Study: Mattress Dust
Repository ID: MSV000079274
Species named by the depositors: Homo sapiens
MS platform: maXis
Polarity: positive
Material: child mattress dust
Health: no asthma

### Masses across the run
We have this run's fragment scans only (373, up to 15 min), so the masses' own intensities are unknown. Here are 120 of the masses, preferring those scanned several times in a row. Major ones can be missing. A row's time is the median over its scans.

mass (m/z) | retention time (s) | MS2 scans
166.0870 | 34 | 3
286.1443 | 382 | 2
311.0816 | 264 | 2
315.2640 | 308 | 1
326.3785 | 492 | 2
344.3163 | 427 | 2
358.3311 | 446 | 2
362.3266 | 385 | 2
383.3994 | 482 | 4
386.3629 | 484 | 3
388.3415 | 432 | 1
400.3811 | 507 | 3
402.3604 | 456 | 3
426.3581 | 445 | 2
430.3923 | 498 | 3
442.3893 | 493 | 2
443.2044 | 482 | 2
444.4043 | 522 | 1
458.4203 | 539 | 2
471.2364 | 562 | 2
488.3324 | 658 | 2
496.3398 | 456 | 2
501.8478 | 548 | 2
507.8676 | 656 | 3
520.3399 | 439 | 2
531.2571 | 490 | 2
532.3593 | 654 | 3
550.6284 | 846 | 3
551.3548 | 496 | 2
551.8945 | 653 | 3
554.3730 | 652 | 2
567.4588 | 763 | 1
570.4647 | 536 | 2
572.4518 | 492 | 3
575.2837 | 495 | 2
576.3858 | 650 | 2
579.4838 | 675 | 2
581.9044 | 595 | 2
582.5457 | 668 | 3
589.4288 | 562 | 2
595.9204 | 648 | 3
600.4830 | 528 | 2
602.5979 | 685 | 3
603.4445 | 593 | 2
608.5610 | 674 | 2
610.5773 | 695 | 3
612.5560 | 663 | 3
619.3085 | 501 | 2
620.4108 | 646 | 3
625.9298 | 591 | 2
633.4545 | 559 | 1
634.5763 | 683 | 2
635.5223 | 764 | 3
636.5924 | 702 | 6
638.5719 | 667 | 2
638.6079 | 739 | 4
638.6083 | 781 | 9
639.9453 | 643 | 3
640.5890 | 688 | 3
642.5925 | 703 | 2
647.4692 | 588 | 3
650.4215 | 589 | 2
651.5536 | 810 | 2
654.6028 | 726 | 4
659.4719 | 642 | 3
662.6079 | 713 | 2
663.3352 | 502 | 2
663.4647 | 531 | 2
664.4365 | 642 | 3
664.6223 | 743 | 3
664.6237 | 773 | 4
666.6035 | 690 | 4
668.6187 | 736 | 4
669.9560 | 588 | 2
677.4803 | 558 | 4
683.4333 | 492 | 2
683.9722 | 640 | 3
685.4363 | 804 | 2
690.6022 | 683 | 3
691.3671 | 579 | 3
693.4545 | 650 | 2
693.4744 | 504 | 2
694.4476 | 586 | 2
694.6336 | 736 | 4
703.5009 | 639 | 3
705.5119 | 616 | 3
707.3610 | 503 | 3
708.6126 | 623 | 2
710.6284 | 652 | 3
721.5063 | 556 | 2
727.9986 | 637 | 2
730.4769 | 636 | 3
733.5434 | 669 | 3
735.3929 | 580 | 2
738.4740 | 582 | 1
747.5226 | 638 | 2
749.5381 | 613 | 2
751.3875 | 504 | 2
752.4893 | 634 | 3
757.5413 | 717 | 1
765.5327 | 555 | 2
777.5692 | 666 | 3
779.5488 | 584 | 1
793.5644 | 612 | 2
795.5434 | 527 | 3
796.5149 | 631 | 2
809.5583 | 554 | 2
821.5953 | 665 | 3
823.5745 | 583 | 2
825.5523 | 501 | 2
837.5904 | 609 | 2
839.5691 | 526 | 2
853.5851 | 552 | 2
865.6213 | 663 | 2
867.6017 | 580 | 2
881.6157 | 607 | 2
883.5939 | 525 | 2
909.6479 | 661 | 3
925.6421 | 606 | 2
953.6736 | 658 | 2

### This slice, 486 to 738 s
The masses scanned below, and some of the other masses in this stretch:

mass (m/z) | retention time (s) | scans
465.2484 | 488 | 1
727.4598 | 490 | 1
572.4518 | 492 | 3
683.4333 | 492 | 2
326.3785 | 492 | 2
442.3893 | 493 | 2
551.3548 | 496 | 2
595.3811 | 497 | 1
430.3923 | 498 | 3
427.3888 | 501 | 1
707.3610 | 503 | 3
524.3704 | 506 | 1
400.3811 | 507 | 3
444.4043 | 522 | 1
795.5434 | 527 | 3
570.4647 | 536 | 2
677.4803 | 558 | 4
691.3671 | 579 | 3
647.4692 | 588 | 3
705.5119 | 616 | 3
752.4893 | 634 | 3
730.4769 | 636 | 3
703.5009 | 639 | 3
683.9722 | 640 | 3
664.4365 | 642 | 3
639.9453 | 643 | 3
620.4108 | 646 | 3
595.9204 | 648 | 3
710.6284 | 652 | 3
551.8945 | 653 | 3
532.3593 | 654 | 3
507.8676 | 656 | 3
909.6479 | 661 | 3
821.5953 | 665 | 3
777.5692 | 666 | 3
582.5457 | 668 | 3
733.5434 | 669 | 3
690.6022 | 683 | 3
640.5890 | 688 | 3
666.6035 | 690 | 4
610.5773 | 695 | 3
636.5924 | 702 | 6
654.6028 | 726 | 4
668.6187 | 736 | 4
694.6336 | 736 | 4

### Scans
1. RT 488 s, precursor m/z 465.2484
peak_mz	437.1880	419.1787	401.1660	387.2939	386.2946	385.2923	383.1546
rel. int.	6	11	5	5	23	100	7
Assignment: [M+Na]+ of C20H42O8S; a weak lead is CCCCCCCCCCCCOCCOCCOCCOCCOS(=O)(=O)O or something close to it. Confidence 0.66.
Annotated peaks: m/z 385.2923 C20H42NaO5+ (loss of SO3)

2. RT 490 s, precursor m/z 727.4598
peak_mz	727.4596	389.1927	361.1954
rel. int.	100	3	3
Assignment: [M+Na]+ of C37H68O12; a weak lead is CCCCCCCCCc1ccc(OCCOCCOCCOCCOCCOCCOCCOCCOCCOCCOCCO)cc1 or something close to it. This ion alone may not settle the call. Confidence 0.51.

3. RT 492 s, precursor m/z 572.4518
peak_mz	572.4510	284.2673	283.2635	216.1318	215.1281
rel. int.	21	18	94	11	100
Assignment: Tentative composition C32H62NO7+. Confidence 0.67.
Ranked candidates for C32H62NO7 [M]+: CCCCCCCCCCCCCCCC(=O)OCC[N+](C)(CCO)CCOC(=O)CCCCCCCC(=O)O (in silico) (0.14); other (0.86)
Annotated peaks: m/z 572.4510 precursor; m/z 283.2635 C18H35O2+; m/z 215.1281 C11H19O4+

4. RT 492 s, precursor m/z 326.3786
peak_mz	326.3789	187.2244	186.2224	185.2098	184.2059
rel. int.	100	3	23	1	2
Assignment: [M]+ of C22H48N: Didecyl-dimethylammonium, CCCCCCCCCC[N+](C)(C)CCCCCCCCCC, or an isomer much like it. Confidence 0.96. Class: Organonitrogen compounds.
Annotated peaks: m/z 326.3789 precursor; m/z 186.2224 C12H28N+; m/z 184.2059 C12H26N+

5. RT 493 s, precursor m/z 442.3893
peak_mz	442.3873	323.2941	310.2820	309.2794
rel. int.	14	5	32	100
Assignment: Tentative composition C26H52NO4+. This ion alone may not settle the call. Confidence 0.59.
Annotated peaks: m/z 442.3873 precursor; m/z 323.2941 C21H39O2+; m/z 309.2794 C20H37O2+

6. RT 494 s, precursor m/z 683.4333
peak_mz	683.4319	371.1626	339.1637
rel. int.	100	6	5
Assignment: Tentatively Dereplicator Identification - 26-deoxylaidlomycin, CCC(=O)OC(C(C)C(=O)O)C(C)C1OC2(CCC(C)(C3CCC(C)(C4OC(C5OC(C)(O)C(C)CC5C)CC4C)O3)O2)CC(O)C1C (C37H62O11, [M+H]+). A better scan would help confirm this. Confidence 0.60.
Ranked candidates for C37H62O11 [M+H]+: Dereplicator Identification - 26-deoxylaidlomycin, CCC(=O)OC(C(C)C(=O)O)C(C)C1OC2(CCC(C)(C3CCC(C)(C4OC(C5OC(C)(O)C(C)CC5C)CC4C)O3)O2)CC(O)C1C (0.60); CCC(=O)OC(C(C)C(=O)O)C(C)C1OC2(CCC1C)CCC(C)(C1CCC(C)(C3OC(C4OC(O)(CO)C(C)CC4C)CC3C)O1)O2 (in silico) (0.03); other (0.37)
Annotated peaks: m/z 683.4319 precursor; m/z 371.1626 C25H23O3+; m/z 339.1637 C14H27O9+

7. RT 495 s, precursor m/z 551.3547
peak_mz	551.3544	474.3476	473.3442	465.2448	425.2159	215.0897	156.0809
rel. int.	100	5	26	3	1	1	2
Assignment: Tentative composition C29H52NaO8+.

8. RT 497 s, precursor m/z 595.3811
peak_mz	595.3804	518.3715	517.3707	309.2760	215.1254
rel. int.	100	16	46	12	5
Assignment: Tentative composition C33H55O9+. A better scan would help confirm this.

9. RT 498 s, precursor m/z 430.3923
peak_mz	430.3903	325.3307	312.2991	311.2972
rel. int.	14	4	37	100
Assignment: [M]+ of C25H52NO4; a weak lead is bis(2-hydroxyethyl)-methyl-(2-octadecanoyloxyethyl)azanium, CCCCCCCCCCCCCCCCCC(=O)OCC[N+](C)(CCO)CCO or something close to it. Confidence 0.62.
Annotated peaks: m/z 430.3903 precursor; m/z 311.2972 C20H39O2+

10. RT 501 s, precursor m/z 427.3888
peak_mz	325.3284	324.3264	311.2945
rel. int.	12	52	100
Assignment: [M+H]+ of C25H50N2O3; a weak lead is carboxymethyl-dimethyl-[3-(octadecanoylamino)propyl]azanium, CCCCCCCCCCCCCCCCCC(=O)NCCC[N+](C)(C)CC(=O)[O-] or something close to it. Confidence 0.53.
Annotated peaks: m/z 324.3264 C21H42NO+; m/z 311.2945 C20H39O2+

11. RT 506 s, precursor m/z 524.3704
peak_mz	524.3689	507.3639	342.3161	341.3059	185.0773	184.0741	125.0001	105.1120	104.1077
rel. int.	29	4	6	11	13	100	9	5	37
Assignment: LPC 18:0, C26H54NO7P, [M+H]+; lysophosphatidylcholine by its class-specific fragments. Branching and the place of the chain on the backbone are not determined.
Annotated peaks: m/z 524.3689 precursor; m/z 342.3161 C24H40N+; m/z 341.3059 C21H41O3+; m/z 125.0001 C2H6O4P+; m/z 104.1077 C5H14NO+

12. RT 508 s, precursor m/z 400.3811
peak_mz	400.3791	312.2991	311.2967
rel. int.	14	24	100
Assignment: [M]+ of C24H50NO3; a weak lead is 2-hydroxyethyl-dimethyl-(2-octadecanoyloxyethyl)azanium, CCCCCCCCCCCCCCCCCC(=O)OCC[N+](C)(C)CCO or something close to it. Confidence 0.59.
Annotated peaks: m/z 400.3791 precursor; m/z 311.2967 C20H39O2+ (loss of C4H11NO)

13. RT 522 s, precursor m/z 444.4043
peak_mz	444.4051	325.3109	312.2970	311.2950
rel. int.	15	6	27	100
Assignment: Tentative composition C26H54NO4+. Confidence 0.68.
Ranked candidates for C26H54NO4 [M]+: CCCCCCCCCCCCCCCCCC(=O)OCC[N+](C)(C)CCOCCO (in silico) (0.11); other (0.89)
Annotated peaks: m/z 444.4051 precursor; m/z 325.3109 C21H41O2+; m/z 311.2950 C20H39O2+

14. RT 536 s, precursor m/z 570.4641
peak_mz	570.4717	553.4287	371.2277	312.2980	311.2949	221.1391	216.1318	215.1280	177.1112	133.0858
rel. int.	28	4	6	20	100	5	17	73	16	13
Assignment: C29H64NO9+; most likely C29H60O9 as [M+NH4]+. No structure assigned. Confidence 0.80. Class: Organooxygen compounds. A better scan would help confirm this.
Ranked candidates for C29H60O9 [M+NH4]+: CCCCCCCCCCCCCOCCOCCOCCOCCOCCOCCOCCOCCO (0.20); CC(C)CCCCCCCCCCOCCOCCOCCOCCOCCOCCOCCOCCO (0.07); other (0.73)
Annotated peaks: m/z 553.4287 C29H61O9+ (loss of NH3); m/z 371.2277 C16H35O9+; m/z 311.2949 C20H39O2+; m/z 221.1391 C10H21O5+; m/z 215.1280 C11H19O4+; m/z 177.1112 C8H17O4+; m/z 133.0858 C6H13O3+

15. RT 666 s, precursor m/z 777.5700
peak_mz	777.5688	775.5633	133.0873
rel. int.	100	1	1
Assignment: C40H82NaO12+; most likely C40H82O12 as [M+Na]+. No structure assigned. Confidence 0.91. Class: Organooxygen compounds. This ion alone may not settle the call.
Annotated peaks: m/z 133.0873 C6H13O3+

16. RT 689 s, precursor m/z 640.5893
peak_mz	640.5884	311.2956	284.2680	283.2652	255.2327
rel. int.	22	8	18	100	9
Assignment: Tentative composition C39H78NO5+.
Annotated peaks: m/z 640.5884 precursor; m/z 311.2956 C20H39O2+; m/z 283.2652 C18H35O2+; m/z 255.2327 C16H31O2+

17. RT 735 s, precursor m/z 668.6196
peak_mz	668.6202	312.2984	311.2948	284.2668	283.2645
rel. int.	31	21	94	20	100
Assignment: Tentative composition C41H82NO5+.
Annotated peaks: m/z 668.6202 precursor; m/z 311.2948 C20H39O2+; m/z 283.2645 C18H35O2+

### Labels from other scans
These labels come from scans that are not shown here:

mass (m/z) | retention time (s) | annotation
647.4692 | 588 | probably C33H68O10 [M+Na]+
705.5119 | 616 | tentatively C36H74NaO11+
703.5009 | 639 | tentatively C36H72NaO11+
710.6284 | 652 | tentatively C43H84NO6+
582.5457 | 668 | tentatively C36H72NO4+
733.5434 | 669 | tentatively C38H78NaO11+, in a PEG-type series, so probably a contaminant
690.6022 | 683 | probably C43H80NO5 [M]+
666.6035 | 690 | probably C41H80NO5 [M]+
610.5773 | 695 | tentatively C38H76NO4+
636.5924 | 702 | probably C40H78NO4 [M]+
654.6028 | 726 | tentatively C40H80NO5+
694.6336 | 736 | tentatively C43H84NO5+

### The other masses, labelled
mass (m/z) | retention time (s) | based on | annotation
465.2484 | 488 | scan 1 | tentatively CCCCCCCCCCCCOCCOCCOCCOCCOS(=O)(=O)O or an isomer, C20H42O8S [M+Na]+, usually a lab contaminant
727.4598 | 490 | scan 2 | tentatively CCCCCCCCCc1ccc(OCCOCCOCCOCCOCCOCCOCCOCCOCCOCCOCCO)cc1 or an isomer, C37H68O12 [M+Na]+, usually a lab contaminant
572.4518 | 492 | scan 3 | tentatively C32H62NO7+
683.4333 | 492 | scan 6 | tentatively Dereplicator Identification - 26-deoxylaidlomycin, C37H62O11 [M+H]+
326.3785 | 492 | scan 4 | Didecyl-dimethylammonium or an isomer, C22H48N [M]+, usually a lab contaminant
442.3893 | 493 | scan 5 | tentatively C26H52NO4+
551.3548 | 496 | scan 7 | tentatively C29H52NaO8+
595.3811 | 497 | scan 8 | tentatively C33H55O9+
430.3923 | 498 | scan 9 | tentatively bis(2-hydroxyethyl)-methyl-(2-octadecanoyloxyethyl)azanium or an isomer, C25H52NO4 [M]+, usually a lab contaminant
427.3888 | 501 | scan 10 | tentatively carboxymethyl-dimethyl-[3-(octadecanoylamino)propyl]azanium or an isomer, C25H50N2O3 [M+H]+, usually a lab contaminant
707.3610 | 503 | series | likely an ethoxylated polymer, in a series with steps of C2H4O
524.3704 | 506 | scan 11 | LPC 18:0, C26H54NO7P [M+H]+
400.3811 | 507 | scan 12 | tentatively 2-hydroxyethyl-dimethyl-(2-octadecanoyloxyethyl)azanium or an isomer, C24H50NO3 [M]+, usually a lab contaminant
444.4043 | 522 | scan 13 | tentatively C26H54NO4+
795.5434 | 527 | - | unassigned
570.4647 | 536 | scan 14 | probably C29H60O9 [M+NH4]+
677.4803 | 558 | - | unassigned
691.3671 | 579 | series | likely an ethoxylated polymer, in a series with steps of C2H4O
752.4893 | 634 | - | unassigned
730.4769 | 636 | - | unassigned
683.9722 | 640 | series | likely an ethoxylated polymer, in a series with steps of C2H4O
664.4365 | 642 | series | likely an ethoxylated polymer, in a series with steps of C2H4O
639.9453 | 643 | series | likely an ethoxylated polymer, in a series with steps of C2H4O
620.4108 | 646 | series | likely an ethoxylated polymer, in a series with steps of C2H4O
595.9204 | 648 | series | likely an ethoxylated polymer, in a series with steps of C2H4O
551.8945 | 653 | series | likely an ethoxylated polymer, in a series with steps of C2H4O
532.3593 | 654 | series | likely an ethoxylated polymer, in a series with steps of C2H4O
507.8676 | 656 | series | likely an ethoxylated polymer, in a series with steps of C2H4O
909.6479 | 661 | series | likely an ethoxylated polymer, in a series with steps of C2H4O
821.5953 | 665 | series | likely an ethoxylated polymer, in a series with steps of C2H4O
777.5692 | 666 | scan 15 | probably C40H82O12 [M+Na]+, in a PEG-type series, so probably a contaminant
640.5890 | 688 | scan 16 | tentatively C39H78NO5+
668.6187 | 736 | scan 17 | tentatively C41H82NO5+